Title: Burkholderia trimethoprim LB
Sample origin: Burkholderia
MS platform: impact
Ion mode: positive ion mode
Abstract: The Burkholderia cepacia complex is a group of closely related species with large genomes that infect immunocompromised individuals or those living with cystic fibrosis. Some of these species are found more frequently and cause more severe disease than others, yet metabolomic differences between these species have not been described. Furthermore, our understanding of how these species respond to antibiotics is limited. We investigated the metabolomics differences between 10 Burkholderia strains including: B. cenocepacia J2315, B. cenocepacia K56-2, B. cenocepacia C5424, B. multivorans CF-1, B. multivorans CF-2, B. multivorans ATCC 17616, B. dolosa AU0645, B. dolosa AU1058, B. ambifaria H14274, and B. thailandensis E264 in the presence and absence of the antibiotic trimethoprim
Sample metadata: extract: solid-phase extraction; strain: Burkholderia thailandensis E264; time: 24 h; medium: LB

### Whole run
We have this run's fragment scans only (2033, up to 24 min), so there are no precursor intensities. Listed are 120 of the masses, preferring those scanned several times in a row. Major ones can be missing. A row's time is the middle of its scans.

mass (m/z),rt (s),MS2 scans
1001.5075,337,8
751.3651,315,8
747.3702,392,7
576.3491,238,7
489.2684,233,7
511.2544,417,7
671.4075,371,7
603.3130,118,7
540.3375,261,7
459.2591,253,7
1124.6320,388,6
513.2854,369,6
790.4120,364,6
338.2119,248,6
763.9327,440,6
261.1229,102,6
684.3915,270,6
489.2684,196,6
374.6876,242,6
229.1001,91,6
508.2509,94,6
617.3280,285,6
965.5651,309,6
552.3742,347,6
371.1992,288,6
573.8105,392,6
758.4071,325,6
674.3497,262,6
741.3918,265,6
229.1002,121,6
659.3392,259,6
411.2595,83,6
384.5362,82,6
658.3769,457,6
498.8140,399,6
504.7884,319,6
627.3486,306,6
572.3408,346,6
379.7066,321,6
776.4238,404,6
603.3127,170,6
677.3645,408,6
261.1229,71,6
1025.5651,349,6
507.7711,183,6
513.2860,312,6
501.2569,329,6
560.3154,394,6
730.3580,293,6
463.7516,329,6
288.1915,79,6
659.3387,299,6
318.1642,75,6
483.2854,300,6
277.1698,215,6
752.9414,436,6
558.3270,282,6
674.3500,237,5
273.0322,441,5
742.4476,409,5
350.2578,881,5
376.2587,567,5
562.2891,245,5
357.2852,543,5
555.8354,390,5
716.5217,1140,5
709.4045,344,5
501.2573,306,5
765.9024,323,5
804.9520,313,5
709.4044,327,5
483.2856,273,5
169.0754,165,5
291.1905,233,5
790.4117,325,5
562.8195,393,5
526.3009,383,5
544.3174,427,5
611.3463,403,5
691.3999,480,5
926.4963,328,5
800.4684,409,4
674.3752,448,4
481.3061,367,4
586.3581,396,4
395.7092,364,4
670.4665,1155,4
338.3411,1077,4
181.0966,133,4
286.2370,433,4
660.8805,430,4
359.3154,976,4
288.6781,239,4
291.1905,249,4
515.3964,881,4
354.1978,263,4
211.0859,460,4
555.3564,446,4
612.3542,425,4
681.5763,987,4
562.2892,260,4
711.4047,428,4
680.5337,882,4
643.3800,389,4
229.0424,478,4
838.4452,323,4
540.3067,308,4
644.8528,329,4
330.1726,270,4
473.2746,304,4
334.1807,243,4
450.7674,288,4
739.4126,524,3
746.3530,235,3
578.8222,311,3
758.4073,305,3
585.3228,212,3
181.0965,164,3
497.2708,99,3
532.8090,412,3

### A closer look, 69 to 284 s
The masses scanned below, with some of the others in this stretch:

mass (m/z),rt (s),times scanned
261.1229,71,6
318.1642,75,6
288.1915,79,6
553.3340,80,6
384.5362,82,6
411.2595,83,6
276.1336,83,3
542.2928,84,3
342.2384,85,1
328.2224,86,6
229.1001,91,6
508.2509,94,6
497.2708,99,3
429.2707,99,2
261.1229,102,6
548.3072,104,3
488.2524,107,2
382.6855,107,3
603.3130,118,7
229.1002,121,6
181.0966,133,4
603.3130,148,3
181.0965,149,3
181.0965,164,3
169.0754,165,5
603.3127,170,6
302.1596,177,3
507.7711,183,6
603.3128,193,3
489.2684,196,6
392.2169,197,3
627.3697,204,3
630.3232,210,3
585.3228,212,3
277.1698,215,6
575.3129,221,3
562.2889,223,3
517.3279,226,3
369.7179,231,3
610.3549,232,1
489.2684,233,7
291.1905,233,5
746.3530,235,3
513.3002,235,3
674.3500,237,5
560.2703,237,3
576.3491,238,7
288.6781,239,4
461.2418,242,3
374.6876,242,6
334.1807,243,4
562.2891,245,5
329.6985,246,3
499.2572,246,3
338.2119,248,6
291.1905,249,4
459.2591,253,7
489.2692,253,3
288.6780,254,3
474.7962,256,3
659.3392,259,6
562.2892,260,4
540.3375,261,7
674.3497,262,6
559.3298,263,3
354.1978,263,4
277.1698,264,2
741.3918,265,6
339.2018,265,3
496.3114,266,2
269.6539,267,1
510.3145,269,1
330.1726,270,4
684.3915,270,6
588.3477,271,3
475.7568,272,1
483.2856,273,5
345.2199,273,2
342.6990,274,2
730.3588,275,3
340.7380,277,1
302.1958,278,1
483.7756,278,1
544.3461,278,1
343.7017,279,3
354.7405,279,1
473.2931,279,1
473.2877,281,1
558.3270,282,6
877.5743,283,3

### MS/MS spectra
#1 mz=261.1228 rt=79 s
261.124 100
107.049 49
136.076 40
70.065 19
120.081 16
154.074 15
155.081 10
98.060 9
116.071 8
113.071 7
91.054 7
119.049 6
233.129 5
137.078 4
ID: Tentative: cyclo(tyrosyl-prolyl) (C14H16N2O3, [M+H]+), O=C1C(Cc2ccc(O)cc2)N=C(O)C2CCCN12, or a close isomer. (Organic acids and derivatives > Carboxylic acids and derivatives).
Peak assignments:
- 70.065 C4H8N+ (C10H9NO3 lost)
- 91.054 C7H7+ (C7H10N2O3 lost)
- 98.060 C5H8NO+ (C9H9NO2 lost)
- 107.049 C7H7O+ (C7H10N2O2 lost)
- 113.071 C5H9N2O+ (C9H8O2 lost)
- 119.049 C8H7O+ (C6H10N2O2 lost)
- 136.076 C8H10NO+ (C6H7NO2 lost)
- 154.074 C7H10N2O2+•
- 155.081 C7H11N2O2+ (C7H6O lost)
- 233.129 C13H17N2O2+ (CO lost)
- 261.124 C14H17N2O3+ (precursor)

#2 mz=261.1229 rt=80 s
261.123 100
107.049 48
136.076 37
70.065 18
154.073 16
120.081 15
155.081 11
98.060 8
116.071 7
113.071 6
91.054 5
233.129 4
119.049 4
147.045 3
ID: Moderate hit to cyclo(tyrosyl-prolyl), c1cc(CC2N=C(O)C3CCCN3C2=O)ccc1O; C14H16N2O3 as [M+H]+. The formula is firmer than the structure. Class: Organic acids and derivatives > Carboxylic acids and derivatives.
Peak assignments:
- 70.065 C4H8N+ (C10H9NO3 lost)
- 91.054 C7H7+ (C7H10N2O3 lost)
- 98.060 C5H8NO+ (C9H9NO2 lost)
- 107.049 C7H7O+ (C7H10N2O2 lost)
- 113.071 C5H9N2O+ (C9H8O2 lost)
- 119.049 C8H7O+ (C6H10N2O2 lost)
- 136.076 C8H10NO+ (C6H7NO2 lost)
- 147.045 C9H7O2+ (C5H10N2O lost)
- 154.073 C7H10N2O2+•
- 155.081 C7H11N2O2+ (C7H6O lost)
- 233.129 C13H17N2O2+ (CO lost)
- 261.123 C14H17N2O3+ (precursor)

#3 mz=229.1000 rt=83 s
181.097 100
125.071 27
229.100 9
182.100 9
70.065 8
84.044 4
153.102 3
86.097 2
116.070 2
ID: Composition C10H17N2O2S+; not identified further.
Peak assignments:
- 70.065 C4H8N+ (C6H9NO2S lost)
- 125.071 C6H9N2O+ (C4H8OS lost)
- 181.097 C9H13N2O2+ (CH4S lost)
- 229.100 C10H17N2O2S+ (precursor)

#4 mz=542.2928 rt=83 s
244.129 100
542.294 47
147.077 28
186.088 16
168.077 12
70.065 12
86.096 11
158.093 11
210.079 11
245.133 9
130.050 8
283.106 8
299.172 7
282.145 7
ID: C23H40N7O8+; most likely C23H39N7O8 as [M+H]+. No structure assigned. Class: Polypeptides.
Peak assignments:
- 70.065 C4H8N+
- 86.096 C5H12N+
- 130.050 C5H8NO3+
- 147.077 C5H11N2O3+
- 158.093 C6H12N3O2+
- 168.077 C7H10N3O2+
- 186.088 C7H12N3O3+
- 542.294 C23H40N7O8+ (precursor)
Ranked candidates for C23H39N7O8 [M+H]+:
- CC(C)CC(NC(=O)CNC(=O)C(N)CCC(N)=O)C(=O)N1CCCC1C(=O)NC(CCC(N)=O)C(=O)O (in silico), p=0.10
- CCC(C)C(NC(=O)CNC(=O)C(N)CCC(N)=O)C(=O)N1CCCC1C(=O)NC(CCC(N)=O)C(=O)O (in silico), p=0.03
- none of these, p=0.87

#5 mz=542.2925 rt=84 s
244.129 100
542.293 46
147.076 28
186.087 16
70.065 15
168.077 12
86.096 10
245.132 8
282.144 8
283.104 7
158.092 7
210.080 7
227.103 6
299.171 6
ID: C23H40N7O8+; most likely C23H39N7O8 as [M+H]+. No structure assigned. Class: Polypeptides.
Peak assignments:
- 70.065 C4H8N+
- 86.096 C5H12N+
- 147.076 C5H11N2O3+
- 158.092 C6H12N3O2+
- 168.077 C7H10N3O2+
- 186.087 C7H12N3O3+
- 227.103 C11H11N6+
- 244.129 C10H18N3O4+
- 282.144 C13H20N3O4+
- 283.104 C11H15N4O5+
- 299.171 C13H23N4O4+
- 542.293 C23H40N7O8+ (precursor)
Ranked candidates for C23H39N7O8 [M+H]+:
- CC(C)CC(NC(=O)CNC(=O)C(N)CCC(N)=O)C(=O)N1CCCC1C(=O)NC(CCC(N)=O)C(=O)O (in silico), p=0.10
- CCC(C)C(NC(=O)CNC(=O)C(N)CCC(N)=O)C(=O)N1CCCC1C(=O)NC(CCC(N)=O)C(=O)O (in silico), p=0.03
- none of these, p=0.87

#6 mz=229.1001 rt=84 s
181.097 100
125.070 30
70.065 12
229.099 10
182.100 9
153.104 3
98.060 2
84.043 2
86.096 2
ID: Composition C10H17N2O2S+; not identified further.
Peak assignments:
- 70.065 C4H8N+ (C6H9NO2S lost)
- 125.070 C6H9N2O+ (C4H8OS lost)
- 181.097 C9H13N2O2+ (CH4S lost)
- 229.099 C10H17N2O2S+ (precursor)

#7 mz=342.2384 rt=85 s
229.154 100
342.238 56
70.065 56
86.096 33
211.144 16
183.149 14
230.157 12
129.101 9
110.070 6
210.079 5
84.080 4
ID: C17H31N3O4, seen as [M+H]+. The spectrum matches diprotin A, C1CCN(C(=O)C(N)C(C)CC)C1C(=O)NC(C(=O)O)C(C)CC (MSI level 2). Regioisomers cannot be ruled out by MS2. Belongs to Organic acids and derivatives / Carboxylic acids and derivatives.
Peak assignments:
- 70.065 C4H8N+
- 84.080 C5H10N+
- 86.096 C5H12N+
- 129.101 C6H13N2O+
- 342.238 C17H32N3O4+ (precursor)

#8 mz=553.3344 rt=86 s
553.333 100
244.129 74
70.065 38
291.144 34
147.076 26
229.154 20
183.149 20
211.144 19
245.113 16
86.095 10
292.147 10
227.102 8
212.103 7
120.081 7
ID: C26H45N6O7+; most likely C26H44N6O7 as [M+H]+. No structure assigned.
Peak assignments:
- 70.065 C4H8N+
- 86.095 C5H12N+
- 147.076 C5H11N2O3+
- 212.103 C9H14N3O3+
- 227.102 C10H15N2O4+
- 244.129 C10H18N3O4+
- 553.333 C26H45N6O7+ (precursor)
Ranked candidates for C26H44N6O7 [M+H]+:
- CC(C)CC(N)C(=O)N1CCCC1C(=O)NC(C(=O)N1CCCC1C(=O)NC(CCC(N)=O)C(=O)O)C(C)C, p=0.29
- CCC(C)C(N)C(=O)N1CCCC1C(=O)NC(C(=O)N1CCCC1C(=O)NC(CCC(N)=O)C(=O)O)C(C)C (in silico), p=0.04
- none of these, p=0.67

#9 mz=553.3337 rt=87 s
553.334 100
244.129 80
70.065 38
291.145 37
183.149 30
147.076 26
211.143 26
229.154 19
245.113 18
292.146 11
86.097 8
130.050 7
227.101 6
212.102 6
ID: Composition C26H45N6O7+; not identified further.
Peak assignments:
- 70.065 C4H8N+
- 86.097 C5H12N+
- 130.050 C5H8NO3+
- 147.076 C5H11N2O3+
- 212.102 C9H14N3O3+
- 244.129 C10H18N3O4+
- 245.113 C10H17N2O5+
- 291.145 C14H19N4O3+
- 553.334 C26H45N6O7+ (precursor)

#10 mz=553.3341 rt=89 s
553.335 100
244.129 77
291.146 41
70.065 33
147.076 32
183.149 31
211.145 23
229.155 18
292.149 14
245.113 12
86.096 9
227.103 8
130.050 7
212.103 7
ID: C26H45N6O7+; most likely C26H44N6O7 as [M+H]+. No structure assigned.
Peak assignments:
- 70.065 C4H8N+
- 86.096 C5H12N+
- 130.050 C5H8NO3+
- 147.076 C5H11N2O3+
- 212.103 C9H14N3O3+
- 244.129 C10H18N3O4+
- 553.335 C26H45N6O7+ (precursor)
Ranked candidates for C26H44N6O7 [M+H]+:
- CC(C)CC(N)C(=O)N1CCCC1C(=O)NC(C(=O)N1CCCC1C(=O)NC(CCC(N)=O)C(=O)O)C(C)C, p=0.29
- CCC(C)C(N)C(=O)N1CCCC1C(=O)NC(C(=O)N1CCCC1C(=O)NC(CCC(N)=O)C(=O)O)C(C)C (in silico), p=0.04
- none of these, p=0.67

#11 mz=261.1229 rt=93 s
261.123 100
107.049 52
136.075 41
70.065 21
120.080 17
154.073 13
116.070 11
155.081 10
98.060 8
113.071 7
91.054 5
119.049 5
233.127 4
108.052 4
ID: cyclo(tyrosyl-prolyl), C14H16N2O3, [M+H]+, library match (level 2). SMILES O=C1C(Cc2ccc(O)cc2)N=C(O)C2CCCN12. Belongs to Organic acids and derivatives / Carboxylic acids and derivatives.
Peak assignments:
- 70.065 C4H8N+ pyrrolinium (proline/pyrrolidine immonium)
- 91.054 C7H7+ benzyl/tropylium
- 98.060 C5H8NO+ (C9H9NO2 lost)
- 107.049 C7H7O+ hydroxybenzyl
- 113.071 C5H9N2O+ (C9H8O2 lost)
- 119.049 C8H7O+ (C6H10N2O2 lost)
- 136.075 C8H10NO+ tyrosine immonium
- 154.073 C7H10N2O2+•
- 155.081 C7H11N2O2+ (C7H6O lost)
- 233.127 C13H17N2O2+ (CO lost)
- 261.123 C14H17N2O3+ (precursor)

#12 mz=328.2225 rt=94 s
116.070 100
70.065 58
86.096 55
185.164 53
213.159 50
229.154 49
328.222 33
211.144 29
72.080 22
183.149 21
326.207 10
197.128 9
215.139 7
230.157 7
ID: Composition C16H30N3O4+; not identified further. Class: Carboxylic acids and derivatives. Possibly formed in the source.
Peak assignments:
- 70.065 C4H8N+
- 72.080 C4H10N+
- 86.096 C5H12N+
- 116.070 C5H10NO2+
- 185.164 C10H21N2O+ (C6H9NO3 lost)
- 197.128 C10H17N2O2+ (C6H13NO2 lost)
- 213.159 C11H21N2O2+ (C5H9NO2 lost)
- 215.139 C10H19N2O3+ (C6H11NO lost)
- 328.222 C16H30N3O4+ (precursor)

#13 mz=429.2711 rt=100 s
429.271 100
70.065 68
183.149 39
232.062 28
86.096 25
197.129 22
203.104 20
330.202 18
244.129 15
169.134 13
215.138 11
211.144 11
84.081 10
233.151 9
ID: Low-mass fragments fit 86.096 C5H12N+, 84.081 C5H10N+, 70.065 C4H8N+. Commonly read as 86.096 (leucine or isoleucine immonium), 70.065 (proline immonium), though other structures fit.

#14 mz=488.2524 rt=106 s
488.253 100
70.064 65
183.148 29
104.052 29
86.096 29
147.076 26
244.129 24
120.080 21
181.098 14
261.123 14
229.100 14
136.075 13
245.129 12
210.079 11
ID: C21H38N5O6S+; most likely C21H37N5O6S as [M+H]+. No structure assigned. Class: Polypeptides.
Peak assignments:
- 70.064 C4H8N+
- 86.096 C5H12N+
- 104.052 C4H10NS+
- 136.075 C8H10NO+
- 147.076 C5H11N2O3+
- 181.098 C9H13N2O2+
- 244.129 C10H18N3O4+
- 245.129 C14H17N2O2+
- 261.123 C14H17N2O3+
- 488.253 C21H38N5O6S+ (precursor)
Ranked candidates for C21H37N5O6S [M+H]+:
- CCC(C)C(NC(=O)C1CCCN1C(=O)C(N)CCSC)C(=O)NC(CCC(N)=O)C(=O)O (in silico), p=0.09
- CSCCC(N)C(=O)N1CCCC1C(=O)NC(CC(C)C)C(=O)NC(CCC(N)=O)C(=O)O (in silico), p=0.03
- none of these, p=0.88

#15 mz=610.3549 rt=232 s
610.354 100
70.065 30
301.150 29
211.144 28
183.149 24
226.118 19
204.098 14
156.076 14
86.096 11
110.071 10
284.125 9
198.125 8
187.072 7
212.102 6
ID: Composition C28H48N7O8+; not identified further. Class: Polypeptides.
Peak assignments:
- 70.065 C4H8N+
- 86.096 C5H12N+
- 110.071 C5H8N3+
- 156.076 C6H10N3O2+
- 204.098 C8H10N7+
- 212.102 C9H14N3O3+
- 226.118 C10H16N3O3+
- 284.125 C13H14N7O+
- 301.150 C12H21N4O5+
- 610.354 C28H48N7O8+ (precursor)

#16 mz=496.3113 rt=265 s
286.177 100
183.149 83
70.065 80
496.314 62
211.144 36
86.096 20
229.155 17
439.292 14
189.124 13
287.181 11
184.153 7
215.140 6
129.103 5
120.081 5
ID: C24H42N5O6+; most likely C24H41N5O6 as [M+H]+. No structure assigned. Class: Polypeptides.
Peak assignments:
- 70.065 C4H8N+
- 86.096 C5H12N+
- 129.103 C6H13N2O+
- 189.124 C8H17N2O3+
- 496.314 C24H42N5O6+ (precursor)

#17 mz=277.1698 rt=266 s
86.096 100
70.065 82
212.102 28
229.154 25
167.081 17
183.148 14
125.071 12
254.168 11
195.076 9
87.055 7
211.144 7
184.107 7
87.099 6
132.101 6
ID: Low-mass fragments fit 87.055 C3H7N2O+, 86.096 C5H12N+, 70.065 C4H8N+. Commonly read as 86.096 (leucine or isoleucine immonium), 70.065 (proline immonium), though other structures fit. Tentative formulas, best first: C19H21N2+, score 0.21.

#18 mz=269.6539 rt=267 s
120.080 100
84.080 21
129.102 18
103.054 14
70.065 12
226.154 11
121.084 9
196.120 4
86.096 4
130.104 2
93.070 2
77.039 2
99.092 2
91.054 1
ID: Not annotated.

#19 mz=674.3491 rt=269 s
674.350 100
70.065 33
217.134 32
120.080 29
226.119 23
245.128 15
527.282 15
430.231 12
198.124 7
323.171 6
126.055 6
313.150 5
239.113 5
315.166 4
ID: [M+H]+ of C32H47N7O9; probably CC(C)C(NC(=O)C(CO)NC(=O)C(CCC(N)=O)NC(=O)C1CCCN1C(=O)C1CCCN1C(=O)C(N)Cc1ccccc1)C(=O)O or a near isomer. Class: Polypeptides.
Peak assignments:
- 70.065 C4H8N+
- 126.055 C6H8NO2+
- 198.124 C9H16N3O2+
- 217.134 C13H17N2O+
- 226.119 C10H16N3O3+
- 239.113 C10H15N4O3+
- 245.128 C14H17N2O2+
- 313.150 C13H21N4O5+
- 315.166 C13H23N4O5+
- 323.171 C15H23N4O4+
- 527.282 C23H39N6O8+ (C9H9NO lost)
- 674.350 C32H48N7O9+ (precursor)

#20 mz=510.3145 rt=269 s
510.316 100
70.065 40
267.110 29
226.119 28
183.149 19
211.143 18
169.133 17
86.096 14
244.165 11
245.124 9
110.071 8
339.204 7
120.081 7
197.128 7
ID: Low-mass fragments fit 169.133 C9H17N2O+, 110.071 C5H8N3+, 86.096 C5H12N+, 70.065 C4H8N+. Commonly read as 110.071 (histidine immonium), 86.096 (leucine or isoleucine immonium), 70.065 (proline immonium), though other structures fit.

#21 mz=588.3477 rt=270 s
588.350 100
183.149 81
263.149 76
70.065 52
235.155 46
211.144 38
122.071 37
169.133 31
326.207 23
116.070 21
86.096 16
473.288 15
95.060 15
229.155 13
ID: C29H46N7O6+; most likely C29H45N7O6 as [M+H]+. No structure assigned.
Peak assignments:
- 70.065 C4H8N+
- 86.096 C5H12N+
- 95.060 C5H7N2+
- 116.070 C5H10NO2+
- 122.071 C6H8N3+
- 169.133 C9H17N2O+
- 235.155 C12H19N4O+
- 588.350 C29H46N7O6+ (precursor)

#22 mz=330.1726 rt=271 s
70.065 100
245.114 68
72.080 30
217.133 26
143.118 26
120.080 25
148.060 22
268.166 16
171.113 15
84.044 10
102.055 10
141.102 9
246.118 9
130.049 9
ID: Low-mass fragments fit 141.102 C7H13N2O+, 130.049 C5H8NO3+, 102.055 C4H8NO2+, 84.044 C4H6NO+, 72.080 C4H10N+, 70.065 C4H8N+. Commonly read as 70.065 (proline immonium), though other structures fit.

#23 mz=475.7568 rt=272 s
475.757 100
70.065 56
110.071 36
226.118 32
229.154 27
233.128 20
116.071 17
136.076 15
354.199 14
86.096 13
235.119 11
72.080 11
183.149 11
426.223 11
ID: Low-mass fragments fit 136.076 C8H10NO+, 116.071 C5H10NO2+, 110.071 C5H8N3+, 86.096 C5H12N+, 72.080 C4H10N+, 70.065 C4H8N+. Commonly read as 136.076 (tyrosine immonium), 110.071 (histidine immonium), 86.096 (leucine or isoleucine immonium), though other structures fit.

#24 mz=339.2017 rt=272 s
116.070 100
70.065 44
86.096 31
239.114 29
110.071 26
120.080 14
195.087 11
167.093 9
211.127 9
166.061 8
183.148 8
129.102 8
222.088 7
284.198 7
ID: Low-mass fragments fit 129.102 C6H13N2O+, 116.070 C5H10NO2+, 110.071 C5H8N3+, 86.096 C5H12N+, 70.065 C4H8N+. Commonly read as 110.071 (histidine immonium), 86.096 (leucine or isoleucine immonium), 70.065 (proline immonium), though other structures fit. Tentative formulas, best first: C16H27N4O4+, score 0.48.

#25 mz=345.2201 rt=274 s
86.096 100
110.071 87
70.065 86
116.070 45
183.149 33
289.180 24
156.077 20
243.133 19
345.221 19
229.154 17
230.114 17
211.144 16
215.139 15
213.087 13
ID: Low-mass fragments fit 116.070 C5H10NO2+, 110.071 C5H8N3+, 86.096 C5H12N+, 70.065 C4H8N+. Commonly read as 110.071 (histidine immonium), 86.096 (leucine or isoleucine immonium), 70.065 (proline immonium), though other structures fit.

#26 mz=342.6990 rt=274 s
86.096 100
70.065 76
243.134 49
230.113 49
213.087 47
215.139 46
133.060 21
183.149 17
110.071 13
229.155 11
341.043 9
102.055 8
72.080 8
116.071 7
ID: Low-mass fragments fit 116.071 C5H10NO2+, 110.071 C5H8N3+, 102.055 C4H8NO2+, 86.096 C5H12N+, 72.080 C4H10N+, 70.065 C4H8N+. Commonly read as 86.096 (leucine or isoleucine immonium), 70.065 (proline immonium), though other structures fit.

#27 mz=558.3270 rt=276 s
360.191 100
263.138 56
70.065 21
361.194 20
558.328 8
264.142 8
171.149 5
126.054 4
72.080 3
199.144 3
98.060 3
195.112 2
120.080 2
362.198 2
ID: [M+H]+ of C29H43N5O6; probably CC(C)C(N)C(=O)NC(C(=O)N1CCCC1C(=O)N1CCCC1C(=O)NC(Cc1ccccc1)C(=O)O)C(C)C or a near isomer. Class: Polypeptides.
Peak assignments:
- 70.065 C4H8N+
- 126.054 C6H8NO2+
- 171.149 C9H19N2O+
- 263.138 C14H19N2O3+
- 360.191 C19H26N3O4+ (C10H18N2O2 lost)
- 558.328 C29H44N5O6+ (precursor)

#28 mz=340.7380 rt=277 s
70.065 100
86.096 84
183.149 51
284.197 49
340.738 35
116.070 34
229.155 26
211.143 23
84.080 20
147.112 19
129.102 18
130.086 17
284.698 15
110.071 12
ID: Low-mass fragments fit 130.086 C6H12NO2+, 129.102 C6H13N2O+, 116.070 C5H10NO2+, 110.071 C5H8N3+, 86.096 C5H12N+, 84.080 C5H10N+, 70.065 C4H8N+. Commonly read as 86.096 (leucine or isoleucine immonium), 84.080 (lysine or pipecolate immonium), 70.065 (proline immonium), though other structures fit.

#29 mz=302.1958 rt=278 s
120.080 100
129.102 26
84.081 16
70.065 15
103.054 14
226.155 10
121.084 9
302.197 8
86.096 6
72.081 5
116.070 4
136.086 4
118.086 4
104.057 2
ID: Tentative formulas, best first: C15H28NO5+, score 0.68. Top candidate: [M+H]+ of C15H27NO5. If C15H28NO5+: assigned product ions: 116.070 C5H10NO2+, 103.054 C8H7+, 86.096 C5H12N+, 84.081 C5H10N+, 72.081 C4H10N+, 70.065 C4H8N+.

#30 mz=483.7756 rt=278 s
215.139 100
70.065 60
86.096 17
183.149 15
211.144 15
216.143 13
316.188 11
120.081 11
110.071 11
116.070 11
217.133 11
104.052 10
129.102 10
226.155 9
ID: Low-mass fragments fit 129.102 C6H13N2O+, 116.070 C5H10NO2+, 110.071 C5H8N3+, 86.096 C5H12N+, 70.065 C4H8N+. Commonly read as 86.096 (leucine or isoleucine immonium), 70.065 (proline immonium), though other structures fit.

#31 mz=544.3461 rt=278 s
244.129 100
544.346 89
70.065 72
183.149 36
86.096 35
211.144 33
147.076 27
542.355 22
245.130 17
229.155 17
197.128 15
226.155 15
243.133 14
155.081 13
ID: Low-mass fragments fit 155.081 C7H11N2O2+, 147.076 C5H11N2O3+, 86.096 C5H12N+, 70.065 C4H8N+. Commonly read as 86.096 (leucine or isoleucine immonium), 70.065 (proline immonium), though other structures fit.

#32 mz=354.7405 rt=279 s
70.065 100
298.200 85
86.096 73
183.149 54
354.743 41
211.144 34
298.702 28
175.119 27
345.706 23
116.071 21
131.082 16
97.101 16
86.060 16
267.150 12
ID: Low-mass fragments fit 116.071 C5H10NO2+, 97.101 C7H13+, 86.096 C5H12N+, 86.060 C4H8NO+, 70.065 C4H8N+. Commonly read as 86.096 (leucine or isoleucine immonium), 70.065 (proline immonium), though other structures fit.

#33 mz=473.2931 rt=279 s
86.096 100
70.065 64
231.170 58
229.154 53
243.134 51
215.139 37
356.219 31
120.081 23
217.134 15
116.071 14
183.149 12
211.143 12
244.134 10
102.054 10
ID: Low-mass fragments fit 116.071 C5H10NO2+, 102.054 C4H8NO2+, 86.096 C5H12N+, 70.065 C4H8N+. Commonly read as 86.096 (leucine or isoleucine immonium), 70.065 (proline immonium), though other structures fit.

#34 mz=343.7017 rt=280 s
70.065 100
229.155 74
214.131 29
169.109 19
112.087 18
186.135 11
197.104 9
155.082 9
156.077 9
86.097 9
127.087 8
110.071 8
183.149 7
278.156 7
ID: Low-mass fragments fit 127.087 C6H11N2O+, 86.097 C5H12N+, 70.065 C4H8N+. Commonly read as 70.065 (proline immonium), though other structures fit.

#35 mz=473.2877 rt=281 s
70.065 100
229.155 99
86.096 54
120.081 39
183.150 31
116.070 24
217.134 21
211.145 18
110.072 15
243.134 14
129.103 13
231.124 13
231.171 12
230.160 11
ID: Low-mass fragments fit 129.103 C6H13N2O+, 116.070 C5H10NO2+, 86.096 C5H12N+, 70.065 C4H8N+. Commonly read as 86.096 (leucine or isoleucine immonium), 70.065 (proline immonium), though other structures fit.

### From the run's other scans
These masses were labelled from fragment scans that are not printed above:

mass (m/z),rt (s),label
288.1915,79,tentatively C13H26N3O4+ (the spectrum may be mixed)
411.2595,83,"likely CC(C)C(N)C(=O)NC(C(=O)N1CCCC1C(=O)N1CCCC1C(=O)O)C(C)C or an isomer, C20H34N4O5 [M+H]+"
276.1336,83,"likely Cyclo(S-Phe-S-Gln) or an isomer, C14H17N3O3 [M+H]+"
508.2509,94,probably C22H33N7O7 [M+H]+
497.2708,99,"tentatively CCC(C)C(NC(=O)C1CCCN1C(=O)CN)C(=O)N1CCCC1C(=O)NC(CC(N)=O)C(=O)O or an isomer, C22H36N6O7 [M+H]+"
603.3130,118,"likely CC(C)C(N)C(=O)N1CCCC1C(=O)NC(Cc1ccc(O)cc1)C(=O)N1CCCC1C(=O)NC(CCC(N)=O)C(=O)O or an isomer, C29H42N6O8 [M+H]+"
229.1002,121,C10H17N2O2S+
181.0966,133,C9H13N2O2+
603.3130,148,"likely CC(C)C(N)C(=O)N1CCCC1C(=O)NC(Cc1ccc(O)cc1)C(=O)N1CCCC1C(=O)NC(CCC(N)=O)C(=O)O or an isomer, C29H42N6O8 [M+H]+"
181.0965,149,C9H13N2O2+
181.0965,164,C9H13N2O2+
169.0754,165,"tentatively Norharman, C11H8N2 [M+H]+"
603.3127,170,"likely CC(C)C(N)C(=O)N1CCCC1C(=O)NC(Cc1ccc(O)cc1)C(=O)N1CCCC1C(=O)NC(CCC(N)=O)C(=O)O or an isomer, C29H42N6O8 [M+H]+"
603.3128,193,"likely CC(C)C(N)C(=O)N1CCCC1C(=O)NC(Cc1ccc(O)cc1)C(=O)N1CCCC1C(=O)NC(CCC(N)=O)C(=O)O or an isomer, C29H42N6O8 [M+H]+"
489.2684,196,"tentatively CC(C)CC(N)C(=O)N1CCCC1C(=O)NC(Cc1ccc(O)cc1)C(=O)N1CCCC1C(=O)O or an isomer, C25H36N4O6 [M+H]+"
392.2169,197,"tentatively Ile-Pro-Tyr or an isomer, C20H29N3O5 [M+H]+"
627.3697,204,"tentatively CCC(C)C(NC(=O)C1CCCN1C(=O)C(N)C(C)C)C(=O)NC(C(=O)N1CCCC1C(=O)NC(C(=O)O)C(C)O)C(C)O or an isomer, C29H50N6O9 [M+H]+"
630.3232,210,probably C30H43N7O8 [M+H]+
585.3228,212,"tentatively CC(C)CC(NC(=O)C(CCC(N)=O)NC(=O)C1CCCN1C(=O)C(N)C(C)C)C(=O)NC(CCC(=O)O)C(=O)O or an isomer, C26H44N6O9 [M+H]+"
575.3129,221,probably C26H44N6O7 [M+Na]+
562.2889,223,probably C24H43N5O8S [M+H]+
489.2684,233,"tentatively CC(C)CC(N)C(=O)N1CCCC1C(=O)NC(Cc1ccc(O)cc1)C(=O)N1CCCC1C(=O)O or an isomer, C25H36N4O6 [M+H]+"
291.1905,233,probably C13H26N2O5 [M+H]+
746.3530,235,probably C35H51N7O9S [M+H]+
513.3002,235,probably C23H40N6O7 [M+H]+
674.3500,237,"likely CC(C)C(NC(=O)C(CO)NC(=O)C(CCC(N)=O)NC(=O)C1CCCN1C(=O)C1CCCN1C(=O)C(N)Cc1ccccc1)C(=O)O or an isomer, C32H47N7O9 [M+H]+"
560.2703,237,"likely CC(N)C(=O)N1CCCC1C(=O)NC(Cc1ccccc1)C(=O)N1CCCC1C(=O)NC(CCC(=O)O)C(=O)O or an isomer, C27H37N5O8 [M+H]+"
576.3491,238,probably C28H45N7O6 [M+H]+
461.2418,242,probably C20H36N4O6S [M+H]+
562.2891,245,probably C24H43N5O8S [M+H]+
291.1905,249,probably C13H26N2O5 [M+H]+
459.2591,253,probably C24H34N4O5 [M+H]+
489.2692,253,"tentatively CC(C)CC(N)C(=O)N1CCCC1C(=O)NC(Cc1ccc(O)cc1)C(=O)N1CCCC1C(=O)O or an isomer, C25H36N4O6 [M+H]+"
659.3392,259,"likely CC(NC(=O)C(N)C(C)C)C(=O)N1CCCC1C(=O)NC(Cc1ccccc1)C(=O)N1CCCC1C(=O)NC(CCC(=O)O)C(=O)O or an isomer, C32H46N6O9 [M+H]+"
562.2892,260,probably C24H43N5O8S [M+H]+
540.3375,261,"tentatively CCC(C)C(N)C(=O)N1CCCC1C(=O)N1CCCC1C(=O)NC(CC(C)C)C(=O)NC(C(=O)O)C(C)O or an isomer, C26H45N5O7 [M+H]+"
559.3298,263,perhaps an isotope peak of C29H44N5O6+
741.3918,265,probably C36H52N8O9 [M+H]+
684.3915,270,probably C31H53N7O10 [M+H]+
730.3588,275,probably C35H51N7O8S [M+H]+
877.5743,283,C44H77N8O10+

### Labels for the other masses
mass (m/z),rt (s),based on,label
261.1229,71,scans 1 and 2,"tentatively cyclo(tyrosyl-prolyl) or an isomer, C14H16N2O3 [M+H]+"
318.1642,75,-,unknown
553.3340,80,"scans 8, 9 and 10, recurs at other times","probably C26H44N6O7 [M+H]+ (perhaps background, or a peak's tail)"
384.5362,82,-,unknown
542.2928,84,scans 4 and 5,probably C23H39N7O8 [M+H]+
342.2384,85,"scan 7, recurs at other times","putatively diprotin A or an isomer, C17H31N3O4 [M+H]+ (perhaps background, or a peak's tail)"
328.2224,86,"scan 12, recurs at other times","C16H30N3O4+ (perhaps background, or a peak's tail)"
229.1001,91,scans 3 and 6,C10H17N2O2S+
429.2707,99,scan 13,unknown
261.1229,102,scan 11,"putatively cyclo(tyrosyl-prolyl), C14H16N2O3 [M+H]+"
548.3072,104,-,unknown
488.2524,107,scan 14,probably C21H37N5O6S [M+H]+
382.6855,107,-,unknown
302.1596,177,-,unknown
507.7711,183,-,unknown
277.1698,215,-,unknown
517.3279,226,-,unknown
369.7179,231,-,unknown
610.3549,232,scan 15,C28H48N7O8+
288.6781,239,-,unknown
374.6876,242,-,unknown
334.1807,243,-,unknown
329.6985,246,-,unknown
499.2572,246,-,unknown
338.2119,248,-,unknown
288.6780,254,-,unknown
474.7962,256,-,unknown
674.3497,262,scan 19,"likely CC(C)C(NC(=O)C(CO)NC(=O)C(CCC(N)=O)NC(=O)C1CCCN1C(=O)C1CCCN1C(=O)C(N)Cc1ccccc1)C(=O)O or an isomer, C32H47N7O9 [M+H]+"
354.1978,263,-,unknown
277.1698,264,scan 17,unknown
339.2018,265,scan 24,unknown
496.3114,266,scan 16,probably C24H41N5O6 [M+H]+
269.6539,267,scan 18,unknown
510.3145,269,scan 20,unknown
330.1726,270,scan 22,unknown
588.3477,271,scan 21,probably C29H45N7O6 [M+H]+
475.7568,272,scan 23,unknown
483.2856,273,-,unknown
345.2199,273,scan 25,unknown
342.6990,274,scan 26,unknown
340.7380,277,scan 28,unknown
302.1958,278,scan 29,unknown
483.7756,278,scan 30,unknown
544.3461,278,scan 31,unknown
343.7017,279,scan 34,unknown
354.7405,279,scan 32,unknown
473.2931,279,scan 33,unknown
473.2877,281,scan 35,unknown
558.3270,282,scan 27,"likely CC(C)C(N)C(=O)NC(C(=O)N1CCCC1C(=O)N1CCCC1C(=O)NC(Cc1ccccc1)C(=O)O)C(C)C or an isomer, C29H43N5O6 [M+H]+"